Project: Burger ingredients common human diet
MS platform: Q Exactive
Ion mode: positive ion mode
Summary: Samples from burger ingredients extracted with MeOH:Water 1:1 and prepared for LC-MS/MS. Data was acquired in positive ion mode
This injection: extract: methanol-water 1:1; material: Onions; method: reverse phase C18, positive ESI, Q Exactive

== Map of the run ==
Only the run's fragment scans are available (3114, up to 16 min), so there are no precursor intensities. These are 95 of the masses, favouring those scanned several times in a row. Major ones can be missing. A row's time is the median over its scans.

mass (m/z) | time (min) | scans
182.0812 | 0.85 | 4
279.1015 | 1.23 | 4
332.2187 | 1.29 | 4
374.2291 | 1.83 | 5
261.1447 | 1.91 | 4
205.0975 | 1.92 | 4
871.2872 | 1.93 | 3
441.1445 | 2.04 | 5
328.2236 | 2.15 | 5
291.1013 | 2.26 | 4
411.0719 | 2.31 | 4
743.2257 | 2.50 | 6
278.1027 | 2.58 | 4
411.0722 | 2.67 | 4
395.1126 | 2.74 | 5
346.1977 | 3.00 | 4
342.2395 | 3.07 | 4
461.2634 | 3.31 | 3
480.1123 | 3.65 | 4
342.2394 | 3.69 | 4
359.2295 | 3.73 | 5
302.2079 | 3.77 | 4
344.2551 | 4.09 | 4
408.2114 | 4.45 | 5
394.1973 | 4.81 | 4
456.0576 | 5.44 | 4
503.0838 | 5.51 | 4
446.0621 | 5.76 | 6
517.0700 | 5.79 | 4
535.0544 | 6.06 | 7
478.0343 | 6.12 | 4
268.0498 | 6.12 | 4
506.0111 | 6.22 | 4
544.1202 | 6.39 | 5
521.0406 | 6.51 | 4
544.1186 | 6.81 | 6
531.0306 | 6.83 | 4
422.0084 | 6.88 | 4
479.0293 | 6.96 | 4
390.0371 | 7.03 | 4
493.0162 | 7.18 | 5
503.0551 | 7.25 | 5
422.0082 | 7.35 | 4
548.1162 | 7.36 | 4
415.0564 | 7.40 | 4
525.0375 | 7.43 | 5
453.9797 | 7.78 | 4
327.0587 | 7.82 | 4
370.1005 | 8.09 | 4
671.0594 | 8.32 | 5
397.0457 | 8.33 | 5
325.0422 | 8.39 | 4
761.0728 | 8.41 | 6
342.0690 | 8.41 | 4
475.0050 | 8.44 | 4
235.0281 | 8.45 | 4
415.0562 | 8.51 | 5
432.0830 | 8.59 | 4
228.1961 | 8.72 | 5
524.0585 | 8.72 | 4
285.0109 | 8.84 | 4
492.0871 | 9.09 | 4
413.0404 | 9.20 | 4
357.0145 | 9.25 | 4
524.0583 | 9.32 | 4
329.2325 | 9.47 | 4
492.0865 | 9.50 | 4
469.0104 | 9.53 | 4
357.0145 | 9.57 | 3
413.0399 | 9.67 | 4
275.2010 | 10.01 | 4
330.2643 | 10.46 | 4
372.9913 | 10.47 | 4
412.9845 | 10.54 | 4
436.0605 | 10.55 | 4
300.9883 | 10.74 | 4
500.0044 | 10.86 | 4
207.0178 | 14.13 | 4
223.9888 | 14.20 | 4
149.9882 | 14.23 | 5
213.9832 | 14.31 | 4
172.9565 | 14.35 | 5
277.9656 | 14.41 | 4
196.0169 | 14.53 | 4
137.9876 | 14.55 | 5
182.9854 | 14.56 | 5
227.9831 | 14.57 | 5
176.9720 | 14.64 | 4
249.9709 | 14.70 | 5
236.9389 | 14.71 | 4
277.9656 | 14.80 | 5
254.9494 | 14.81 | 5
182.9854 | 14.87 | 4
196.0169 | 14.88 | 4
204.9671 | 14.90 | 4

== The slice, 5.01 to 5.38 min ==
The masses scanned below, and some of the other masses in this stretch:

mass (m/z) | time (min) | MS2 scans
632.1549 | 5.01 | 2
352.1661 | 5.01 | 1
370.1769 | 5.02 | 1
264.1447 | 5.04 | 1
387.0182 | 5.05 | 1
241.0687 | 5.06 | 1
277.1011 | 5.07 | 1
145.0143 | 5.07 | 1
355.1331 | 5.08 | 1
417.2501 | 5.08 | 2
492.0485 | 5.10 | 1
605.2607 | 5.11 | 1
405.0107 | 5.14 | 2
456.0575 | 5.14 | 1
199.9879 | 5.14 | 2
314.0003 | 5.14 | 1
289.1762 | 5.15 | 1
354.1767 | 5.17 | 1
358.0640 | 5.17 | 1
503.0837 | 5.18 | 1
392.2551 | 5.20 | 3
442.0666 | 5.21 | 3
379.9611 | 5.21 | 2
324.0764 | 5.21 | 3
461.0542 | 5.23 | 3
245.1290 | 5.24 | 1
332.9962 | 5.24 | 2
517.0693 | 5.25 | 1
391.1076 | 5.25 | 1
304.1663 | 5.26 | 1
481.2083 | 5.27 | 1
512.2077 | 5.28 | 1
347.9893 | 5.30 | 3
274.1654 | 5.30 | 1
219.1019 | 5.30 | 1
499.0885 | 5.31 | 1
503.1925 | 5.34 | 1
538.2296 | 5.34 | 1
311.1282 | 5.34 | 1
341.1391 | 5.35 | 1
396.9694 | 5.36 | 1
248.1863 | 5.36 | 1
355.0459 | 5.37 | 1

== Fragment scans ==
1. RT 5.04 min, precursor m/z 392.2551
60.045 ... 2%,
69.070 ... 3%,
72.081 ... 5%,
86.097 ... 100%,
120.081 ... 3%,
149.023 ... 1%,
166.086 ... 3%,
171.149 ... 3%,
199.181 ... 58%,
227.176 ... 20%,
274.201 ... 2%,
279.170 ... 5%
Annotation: [M+H]+ of C21H33N3O4; a weak lead is Leu-Leu-Phe, CC(C)CC(N)C(=O)NC(CC(C)C)C(=O)NC(Cc1ccccc1)C(=O)O or something close to it. (p = 0.52).
Peaks:
72.081 C4H10N+
86.097 C5H12N+
199.181 C11H23N2O+
227.176 C12H23N2O2+
279.170 C15H23N2O3+
Chance of each structure for C21H33N3O4 [M+H]+:
Leu-Leu-Phe, CC(C)CC(N)C(=O)NC(CC(C)C)C(=O)NC(Cc1ccccc1)C(=O)O (21%)
Ile-Leu-Phe, CCC(C)C(N)C(=O)NC(CC(C)C)C(=O)NC(Cc1ccccc1)C(=O)O (5%)
Leu-Ile-Phe, CCC(C)C(NC(=O)C(N)CC(C)C)C(=O)NC(Cc1ccccc1)C(=O)O (5%)
Ile-Ile-Phe, CCC(C)C(N)C(=O)NC(C(=O)NC(Cc1ccccc1)C(=O)O)C(C)CC (4%)
none of these (65%)

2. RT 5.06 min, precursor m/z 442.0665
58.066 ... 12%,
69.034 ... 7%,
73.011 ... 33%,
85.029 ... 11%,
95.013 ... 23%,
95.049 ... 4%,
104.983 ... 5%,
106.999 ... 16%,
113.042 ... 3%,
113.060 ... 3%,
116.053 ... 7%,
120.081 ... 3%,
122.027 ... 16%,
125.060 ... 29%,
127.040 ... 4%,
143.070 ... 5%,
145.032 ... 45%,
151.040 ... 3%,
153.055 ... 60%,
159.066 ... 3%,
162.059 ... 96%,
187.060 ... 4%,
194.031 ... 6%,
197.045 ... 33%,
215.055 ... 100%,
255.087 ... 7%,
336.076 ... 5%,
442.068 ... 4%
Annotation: Tentative formulas, best first: C18H21ClN3O4S2+, score 0.53. If right, neutral C18H20ClN3O4S2, [M+H]+. Assuming C18H21ClN3O4S2+: peaks explained: 336.076 C15H15ClN3O4+, 255.087 C13H19OS2+, 215.055 C10H15OS2+, 194.031 C6H12NO2S2+, 162.059 C6H12NO2S+, 153.055 C8H9O3+, 145.032 C6H9O2S+, 143.070 C7H11O3+, 125.060 C7H9O2+, 122.027 C3H8NO2S+, 116.053 C5H10NS+, 106.999 C3H7S2+, 104.983 C3H5S2+, 95.049 C6H7O+, 95.013 C5H3O2+, 85.029 C4H5O2+, 73.011 C3H5S+, 69.034 C4H5O+, 58.066 C3H8N+.

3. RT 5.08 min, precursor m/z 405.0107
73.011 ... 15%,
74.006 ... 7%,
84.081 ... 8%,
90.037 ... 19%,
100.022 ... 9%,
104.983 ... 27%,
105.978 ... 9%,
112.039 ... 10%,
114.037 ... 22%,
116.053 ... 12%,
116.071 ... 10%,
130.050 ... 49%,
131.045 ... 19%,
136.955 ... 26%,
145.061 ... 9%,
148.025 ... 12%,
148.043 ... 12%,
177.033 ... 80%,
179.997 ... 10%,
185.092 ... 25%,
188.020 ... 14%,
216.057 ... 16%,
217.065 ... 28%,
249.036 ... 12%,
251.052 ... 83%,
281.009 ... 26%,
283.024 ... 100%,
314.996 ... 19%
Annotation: Low-mass fragments fit 145.061 C5H9N2O3+, 130.050 C5H8NO3+, 116.071 C5H10NO2+, 112.039 C5H6NO2+, 84.081 C5H10N+.

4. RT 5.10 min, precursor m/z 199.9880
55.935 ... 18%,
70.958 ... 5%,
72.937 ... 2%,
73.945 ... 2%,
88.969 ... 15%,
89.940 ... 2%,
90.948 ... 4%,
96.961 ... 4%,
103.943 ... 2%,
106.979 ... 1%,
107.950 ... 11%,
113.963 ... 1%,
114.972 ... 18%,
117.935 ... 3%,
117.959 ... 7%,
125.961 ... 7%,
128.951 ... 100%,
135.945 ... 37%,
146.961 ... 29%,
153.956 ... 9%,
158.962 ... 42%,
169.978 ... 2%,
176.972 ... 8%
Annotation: Likely inorganic or metal-containing ion. (p = 0.80)

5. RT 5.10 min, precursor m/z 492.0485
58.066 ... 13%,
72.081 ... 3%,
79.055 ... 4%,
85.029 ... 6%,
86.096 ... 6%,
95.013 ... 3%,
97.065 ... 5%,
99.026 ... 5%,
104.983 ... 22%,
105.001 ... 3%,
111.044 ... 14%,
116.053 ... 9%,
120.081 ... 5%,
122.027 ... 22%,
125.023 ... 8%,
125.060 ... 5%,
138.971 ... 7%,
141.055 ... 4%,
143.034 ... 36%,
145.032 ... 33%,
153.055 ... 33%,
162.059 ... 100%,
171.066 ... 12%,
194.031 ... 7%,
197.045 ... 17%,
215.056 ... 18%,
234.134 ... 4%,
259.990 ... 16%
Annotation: Low-mass fragments fit 171.066 C8H11O4+, 153.055 C8H9O3+, 143.034 C6H7O4+, 125.060 C7H9O2+, 125.023 C6H5O3+, 120.081 C8H10N+, 111.044 C6H7O2+, 86.096 C5H12N+, 85.029 C4H5O2+, 58.066 C3H8N+. Tentative formulas, best first: C14H22NO14S2+, score 0.09.

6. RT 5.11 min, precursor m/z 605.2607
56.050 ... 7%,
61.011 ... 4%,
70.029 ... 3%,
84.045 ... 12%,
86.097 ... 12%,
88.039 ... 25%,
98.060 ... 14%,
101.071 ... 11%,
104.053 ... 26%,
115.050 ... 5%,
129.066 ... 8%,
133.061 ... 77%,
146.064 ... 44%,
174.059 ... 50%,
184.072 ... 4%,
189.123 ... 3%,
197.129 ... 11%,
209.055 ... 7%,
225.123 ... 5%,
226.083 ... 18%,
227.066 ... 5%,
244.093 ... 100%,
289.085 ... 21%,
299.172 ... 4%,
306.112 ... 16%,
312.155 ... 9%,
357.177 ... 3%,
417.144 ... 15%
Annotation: Low-mass fragments fit 129.066 C5H9N2O2+, 101.071 C4H9N2O+, 98.060 C5H8NO+, 88.039 C3H6NO2+, 86.097 C5H12N+, 84.045 C4H6NO+, 56.050 C3H6N+.

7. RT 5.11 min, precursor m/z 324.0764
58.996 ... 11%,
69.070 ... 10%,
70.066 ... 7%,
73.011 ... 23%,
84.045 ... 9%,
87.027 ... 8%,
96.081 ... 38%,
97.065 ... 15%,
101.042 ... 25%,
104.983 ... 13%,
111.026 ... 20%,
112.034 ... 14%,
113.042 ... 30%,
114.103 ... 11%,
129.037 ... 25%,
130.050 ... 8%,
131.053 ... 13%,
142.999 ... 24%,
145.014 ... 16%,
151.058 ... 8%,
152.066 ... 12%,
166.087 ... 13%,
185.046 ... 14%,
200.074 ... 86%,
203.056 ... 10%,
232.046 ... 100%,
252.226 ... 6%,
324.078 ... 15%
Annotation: Tentative formulas, best first: C12H14N5O4S+, score 0.73. If right, neutral C12H13N5O4S, [M+H]+. Assuming C12H14N5O4S+: fragments: 232.046 C9H6N5O3+, 203.056 C9H7N4O2+, 200.074 C9H14NO2S+, 185.046 C9H5N4O+, 166.087 C9H12NO2+, 151.058 C9H11S+, 131.053 C6H11OS+, 130.050 C5H8NO3+, 129.037 C6H9OS+, 113.042 C6H9S+, 111.026 C6H7S+, 101.042 C5H9S+, 97.065 C6H9O+, 96.081 C6H10N+, 87.027 C4H7S+, 84.045 C4H6NO+, 73.011 C3H5S+, 70.066 C4H8N+, 69.070 C5H9+, 58.996 C2H3S+.

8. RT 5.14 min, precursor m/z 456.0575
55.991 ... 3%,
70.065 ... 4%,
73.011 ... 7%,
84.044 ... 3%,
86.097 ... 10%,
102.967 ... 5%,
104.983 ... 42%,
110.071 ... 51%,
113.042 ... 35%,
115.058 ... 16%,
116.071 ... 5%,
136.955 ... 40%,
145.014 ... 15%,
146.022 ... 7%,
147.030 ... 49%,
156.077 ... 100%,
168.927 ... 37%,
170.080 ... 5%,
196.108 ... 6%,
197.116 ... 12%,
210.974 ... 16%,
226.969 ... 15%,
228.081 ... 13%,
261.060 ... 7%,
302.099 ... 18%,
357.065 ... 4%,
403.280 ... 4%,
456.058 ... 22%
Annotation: Low-mass fragments fit 156.077 C6H10N3O2+, 110.071 C5H8N3+, 86.097 C5H12N+. Often a marker: 110.071 (histidine immonium); isomers are possible.

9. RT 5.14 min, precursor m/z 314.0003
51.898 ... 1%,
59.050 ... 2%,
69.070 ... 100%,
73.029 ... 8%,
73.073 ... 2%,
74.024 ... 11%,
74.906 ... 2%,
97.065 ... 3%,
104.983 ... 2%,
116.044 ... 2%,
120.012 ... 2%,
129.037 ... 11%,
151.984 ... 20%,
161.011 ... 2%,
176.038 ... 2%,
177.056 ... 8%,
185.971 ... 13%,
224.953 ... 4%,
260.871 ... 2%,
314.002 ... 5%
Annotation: Low-mass fragments fit 74.024 C2H4NO2+, 73.029 C3H5O2+, 69.070 C5H9+. Tentative formulas, best first: C11H9ClN3O4S+, score 0.29; C8H12NO8S2+, score 0.22.

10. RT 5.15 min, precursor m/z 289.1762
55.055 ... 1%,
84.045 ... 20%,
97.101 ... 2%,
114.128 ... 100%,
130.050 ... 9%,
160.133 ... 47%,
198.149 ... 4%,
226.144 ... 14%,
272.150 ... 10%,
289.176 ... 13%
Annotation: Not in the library, but it fragments like gamma-Glutamylleucine (CC(C)CC(NC(=O)CCC(N)C(=O)O)C(=O)O) offset by +28.0313 = +C2H4. That gives C13H24N2O5 ([M+H]+).
Peaks:
84.045 C4H6NO+
114.128 C7H16N+
130.050 C5H8NO3+
160.133 C8H18NO2+
198.149 C11H20NO2+ (C2H5NO3 lost)
226.144 C12H20NO3+ (CH5NO2 lost)
272.150 C13H22NO5+ (NH3 lost)
289.176 C13H25N2O5+ (precursor)

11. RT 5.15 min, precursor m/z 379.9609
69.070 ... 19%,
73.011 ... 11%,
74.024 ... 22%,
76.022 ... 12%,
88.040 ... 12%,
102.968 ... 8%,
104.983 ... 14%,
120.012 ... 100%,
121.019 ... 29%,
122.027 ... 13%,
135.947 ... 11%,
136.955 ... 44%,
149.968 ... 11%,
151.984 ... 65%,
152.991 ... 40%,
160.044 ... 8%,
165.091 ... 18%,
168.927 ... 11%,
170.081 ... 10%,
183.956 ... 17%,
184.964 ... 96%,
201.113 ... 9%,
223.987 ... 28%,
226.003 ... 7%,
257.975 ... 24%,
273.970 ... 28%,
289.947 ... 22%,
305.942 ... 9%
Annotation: Low-mass fragments fit 88.040 C3H6NO2+, 74.024 C2H4NO2+, 69.070 C5H9+.

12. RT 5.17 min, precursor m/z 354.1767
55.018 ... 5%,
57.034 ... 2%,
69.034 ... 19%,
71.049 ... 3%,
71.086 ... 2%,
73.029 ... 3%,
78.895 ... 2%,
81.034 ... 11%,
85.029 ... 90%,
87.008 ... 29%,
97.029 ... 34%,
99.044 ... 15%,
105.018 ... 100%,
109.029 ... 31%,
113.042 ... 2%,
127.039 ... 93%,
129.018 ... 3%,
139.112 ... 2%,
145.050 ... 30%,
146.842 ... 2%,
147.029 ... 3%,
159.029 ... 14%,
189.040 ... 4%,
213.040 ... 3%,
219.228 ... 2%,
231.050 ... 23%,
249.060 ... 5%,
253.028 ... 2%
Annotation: C14H28NO9+; most likely C14H24O9 as [M+NH4]+. No structure assigned. (p = 1.00). Class: Fatty Acyls.
Peaks:
55.018 C3H3O+
69.034 C4H5O+
81.034 C5H5O+
85.029 C4H5O2+
87.008 C3H3O3+
97.029 C5H5O2+
99.044 C5H7O2+
105.018 C3H5O4+
109.029 C6H5O2+
127.039 C6H7O3+
145.050 C6H9O4+
159.029 C6H7O5+
189.040 C7H9O6+
Chance of each structure for C14H24O9 [M+NH4]+:
CC(C)CCOC1OC(COC(=O)CC(=O)O)C(O)C(O)C1O (in silico) (7%)
CCCCCOC1OC(COC(=O)CC(=O)O)C(O)C(O)C1O (in silico) (5%)
none of these (88%)

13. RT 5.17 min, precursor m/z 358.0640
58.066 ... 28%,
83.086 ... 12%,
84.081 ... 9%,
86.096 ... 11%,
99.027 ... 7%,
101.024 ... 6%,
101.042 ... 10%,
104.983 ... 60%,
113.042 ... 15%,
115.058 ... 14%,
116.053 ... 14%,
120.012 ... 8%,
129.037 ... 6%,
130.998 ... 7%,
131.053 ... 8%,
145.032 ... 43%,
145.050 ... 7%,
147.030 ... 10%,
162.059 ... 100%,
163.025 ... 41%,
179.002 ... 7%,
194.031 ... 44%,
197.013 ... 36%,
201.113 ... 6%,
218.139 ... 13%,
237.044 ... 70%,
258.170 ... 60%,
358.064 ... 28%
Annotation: Low-mass fragments fit 145.050 C6H9O4+, 101.024 C4H5O3+, 86.096 C5H12N+, 84.081 C5H10N+, 83.086 C6H11+, 58.066 C3H8N+.

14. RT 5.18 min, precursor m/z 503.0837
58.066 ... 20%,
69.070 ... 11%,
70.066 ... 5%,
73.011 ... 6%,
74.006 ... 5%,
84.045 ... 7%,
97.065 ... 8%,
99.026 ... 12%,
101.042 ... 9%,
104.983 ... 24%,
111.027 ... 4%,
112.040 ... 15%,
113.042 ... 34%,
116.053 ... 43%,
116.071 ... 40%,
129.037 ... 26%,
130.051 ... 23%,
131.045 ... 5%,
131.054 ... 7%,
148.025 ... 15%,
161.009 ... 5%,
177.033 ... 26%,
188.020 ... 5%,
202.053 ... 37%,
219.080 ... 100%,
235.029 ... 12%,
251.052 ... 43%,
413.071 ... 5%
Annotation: Low-mass fragments fit 130.051 C5H8NO3+, 116.071 C5H10NO2+, 112.040 C5H6NO2+, 97.065 C6H9O+, 84.045 C4H6NO+, 69.070 C5H9+, 58.066 C3H8N+.

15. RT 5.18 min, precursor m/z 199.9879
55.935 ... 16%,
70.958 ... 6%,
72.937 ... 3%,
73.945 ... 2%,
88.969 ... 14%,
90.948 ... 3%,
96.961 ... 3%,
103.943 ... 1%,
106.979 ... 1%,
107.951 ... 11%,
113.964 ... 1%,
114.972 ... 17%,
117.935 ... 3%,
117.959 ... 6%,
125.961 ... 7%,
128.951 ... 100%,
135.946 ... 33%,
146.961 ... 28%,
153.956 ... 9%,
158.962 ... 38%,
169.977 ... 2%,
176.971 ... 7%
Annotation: Likely inorganic or metal-containing ion. (p = 0.80)

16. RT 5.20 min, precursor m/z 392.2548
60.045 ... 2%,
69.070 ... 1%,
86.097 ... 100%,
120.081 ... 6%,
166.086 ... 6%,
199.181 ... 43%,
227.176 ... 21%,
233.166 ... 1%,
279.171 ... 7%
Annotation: [M+H]+ of C21H33N3O4; a weak lead is Leu-Leu-Phe, CC(C)CC(N)C(=O)NC(CC(C)C)C(=O)NC(Cc1ccccc1)C(=O)O or something close to it. (p = 0.52). Class: Polypeptides.
Peaks:
86.097 C5H12N+
120.081 C8H10N+
166.086 C9H12NO2+
199.181 C11H23N2O+
227.176 C12H23N2O2+
279.171 C15H23N2O3+
Chance of each structure for C21H33N3O4 [M+H]+:
Leu-Leu-Phe, CC(C)CC(N)C(=O)NC(CC(C)C)C(=O)NC(Cc1ccccc1)C(=O)O (21%)
Ile-Leu-Phe, CCC(C)C(N)C(=O)NC(CC(C)C)C(=O)NC(Cc1ccccc1)C(=O)O (5%)
Leu-Ile-Phe, CCC(C)C(NC(=O)C(N)CC(C)C)C(=O)NC(Cc1ccccc1)C(=O)O (5%)
Ile-Ile-Phe, CCC(C)C(N)C(=O)NC(C(=O)NC(Cc1ccccc1)C(=O)O)C(C)CC (4%)
none of these (65%)

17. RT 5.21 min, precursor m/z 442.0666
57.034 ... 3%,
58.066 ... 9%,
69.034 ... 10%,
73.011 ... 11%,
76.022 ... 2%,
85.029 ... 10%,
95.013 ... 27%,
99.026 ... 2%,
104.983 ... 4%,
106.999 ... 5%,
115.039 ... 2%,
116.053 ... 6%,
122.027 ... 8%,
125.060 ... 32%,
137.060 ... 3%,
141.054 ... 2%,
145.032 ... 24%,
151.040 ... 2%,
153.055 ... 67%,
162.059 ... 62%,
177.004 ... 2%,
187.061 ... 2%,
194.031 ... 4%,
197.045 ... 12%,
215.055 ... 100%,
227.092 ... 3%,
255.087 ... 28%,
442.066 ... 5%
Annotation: Tentative formulas, best first: C18H21ClN3O4S2+, score 0.53. If right, neutral C18H20ClN3O4S2, [M+H]+. Assuming C18H21ClN3O4S2+: fragments: 162.059 C6H12NO2S+, 153.055 C8H9O3+, 145.032 C6H9O2S+, 125.060 C7H9O2+, 122.027 C3H8NO2S+, 116.053 C5H10NS+, 106.999 C3H7S2+, 104.983 C3H5S2+, 95.013 C5H3O2+, 85.029 C4H5O2+, 73.011 C3H5S+, 69.034 C4H5O+, 58.066 C3H8N+.

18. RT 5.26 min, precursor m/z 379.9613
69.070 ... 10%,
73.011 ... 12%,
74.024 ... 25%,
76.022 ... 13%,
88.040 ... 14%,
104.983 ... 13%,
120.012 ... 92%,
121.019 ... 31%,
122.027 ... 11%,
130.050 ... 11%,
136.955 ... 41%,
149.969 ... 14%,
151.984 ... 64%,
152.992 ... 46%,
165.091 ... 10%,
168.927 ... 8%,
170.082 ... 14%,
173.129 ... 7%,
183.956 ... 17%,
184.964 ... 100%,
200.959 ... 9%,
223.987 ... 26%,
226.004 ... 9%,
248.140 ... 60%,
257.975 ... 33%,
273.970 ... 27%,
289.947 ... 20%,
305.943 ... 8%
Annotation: Low-mass fragments fit 173.129 C8H17N2O2+, 170.082 C8H12NO3+, 165.091 C10H13O2+, 130.050 C5H8NO3+, 88.040 C3H6NO2+, 74.024 C2H4NO2+, 69.070 C5H9+.

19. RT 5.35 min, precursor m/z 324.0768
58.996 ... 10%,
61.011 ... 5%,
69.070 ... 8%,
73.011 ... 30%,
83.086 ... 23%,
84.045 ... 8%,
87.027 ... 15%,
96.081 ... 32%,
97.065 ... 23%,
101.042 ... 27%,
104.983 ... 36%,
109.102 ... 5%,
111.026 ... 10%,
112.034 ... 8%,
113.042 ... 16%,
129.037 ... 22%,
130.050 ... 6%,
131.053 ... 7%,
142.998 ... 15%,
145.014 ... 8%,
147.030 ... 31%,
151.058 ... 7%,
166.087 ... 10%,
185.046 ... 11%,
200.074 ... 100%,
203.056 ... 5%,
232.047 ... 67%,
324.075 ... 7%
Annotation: Ion formula probably C12H22NO3S3+. (p = 0.68).
Peaks:
58.996 C2H3S+
61.011 C2H5S+
69.070 C5H9+
73.011 C3H5S+
83.086 C6H11+
84.045 C4H6NO+
87.027 C4H7S+
96.081 C6H10N+
97.065 C6H9O+
101.042 C5H9S+
104.983 C3H5S2+
109.102 C8H13+
111.026 C6H7S+
113.042 C6H9S+
129.037 C6H9OS+
130.050 C5H8NO3+
131.053 C6H11OS+
142.998 C6H7S2+
145.014 C6H9S2+
147.030 C6H11S2+
151.058 C9H11S+
166.087 C9H12NO2+
185.046 C9H13S2+
200.074 C9H14NO2S+
203.056 C9H15OS2+
232.047 C9H14NO2S2+ (C3H8OS lost)
324.075 C12H22NO3S3+ (precursor)

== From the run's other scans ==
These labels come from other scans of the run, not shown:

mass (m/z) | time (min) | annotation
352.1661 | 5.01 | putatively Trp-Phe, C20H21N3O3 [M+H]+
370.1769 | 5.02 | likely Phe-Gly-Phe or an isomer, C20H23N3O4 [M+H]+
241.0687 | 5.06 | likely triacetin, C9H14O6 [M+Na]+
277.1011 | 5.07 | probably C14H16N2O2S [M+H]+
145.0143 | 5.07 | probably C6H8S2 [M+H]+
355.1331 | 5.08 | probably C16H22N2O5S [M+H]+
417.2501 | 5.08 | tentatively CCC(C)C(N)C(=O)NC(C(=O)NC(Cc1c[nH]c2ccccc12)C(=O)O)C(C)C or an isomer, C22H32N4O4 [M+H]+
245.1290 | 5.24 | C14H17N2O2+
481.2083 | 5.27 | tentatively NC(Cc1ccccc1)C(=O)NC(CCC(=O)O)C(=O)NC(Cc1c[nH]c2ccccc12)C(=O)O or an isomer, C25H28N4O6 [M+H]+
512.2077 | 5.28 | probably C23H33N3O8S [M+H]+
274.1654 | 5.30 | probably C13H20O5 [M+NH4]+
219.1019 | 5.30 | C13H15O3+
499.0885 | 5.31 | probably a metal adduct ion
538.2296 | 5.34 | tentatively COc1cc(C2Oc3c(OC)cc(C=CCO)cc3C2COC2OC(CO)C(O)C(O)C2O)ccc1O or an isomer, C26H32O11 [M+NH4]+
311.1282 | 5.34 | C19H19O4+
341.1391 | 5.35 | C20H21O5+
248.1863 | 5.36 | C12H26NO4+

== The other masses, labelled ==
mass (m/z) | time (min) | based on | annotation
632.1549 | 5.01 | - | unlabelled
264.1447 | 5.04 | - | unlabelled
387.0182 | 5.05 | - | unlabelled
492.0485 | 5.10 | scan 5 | unlabelled
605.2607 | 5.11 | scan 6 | unlabelled
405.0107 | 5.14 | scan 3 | unlabelled
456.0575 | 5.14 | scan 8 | unlabelled
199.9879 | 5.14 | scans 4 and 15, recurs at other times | probably an inorganic or metal-containing ion (perhaps background, or a peak's tail)
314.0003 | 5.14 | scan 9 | unlabelled
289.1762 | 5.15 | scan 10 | probably C13H24N2O5 [M+H]+
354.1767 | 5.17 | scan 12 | probably C14H24O9 [M+NH4]+
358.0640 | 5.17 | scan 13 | unlabelled
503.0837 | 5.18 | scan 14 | unlabelled
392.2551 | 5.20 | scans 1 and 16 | tentatively Leu-Leu-Phe or an isomer, C21H33N3O4 [M+H]+
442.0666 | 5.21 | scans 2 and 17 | unlabelled
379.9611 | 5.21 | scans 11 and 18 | unlabelled
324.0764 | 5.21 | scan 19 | tentatively C12H22NO3S3+
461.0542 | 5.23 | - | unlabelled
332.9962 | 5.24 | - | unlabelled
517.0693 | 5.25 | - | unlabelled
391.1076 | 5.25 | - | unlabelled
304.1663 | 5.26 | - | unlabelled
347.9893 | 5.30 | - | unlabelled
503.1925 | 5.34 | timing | probably [M+H-H2O]+ of the molecule that gives 538.2296 (C26H32O11)
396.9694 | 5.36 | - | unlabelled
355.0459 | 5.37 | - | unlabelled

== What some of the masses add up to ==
- At 5.34 min, 2 masses probably come from one molecule, tentatively COc1cc(C2Oc3c(OC)cc(C=CCO)cc3C2COC2OC(CO)C(O)C(O)C2O)ccc1O or an isomer (C26H32O11): 538.2296 [M+NH4]+ and 503.1925 [M+H-H2O]+.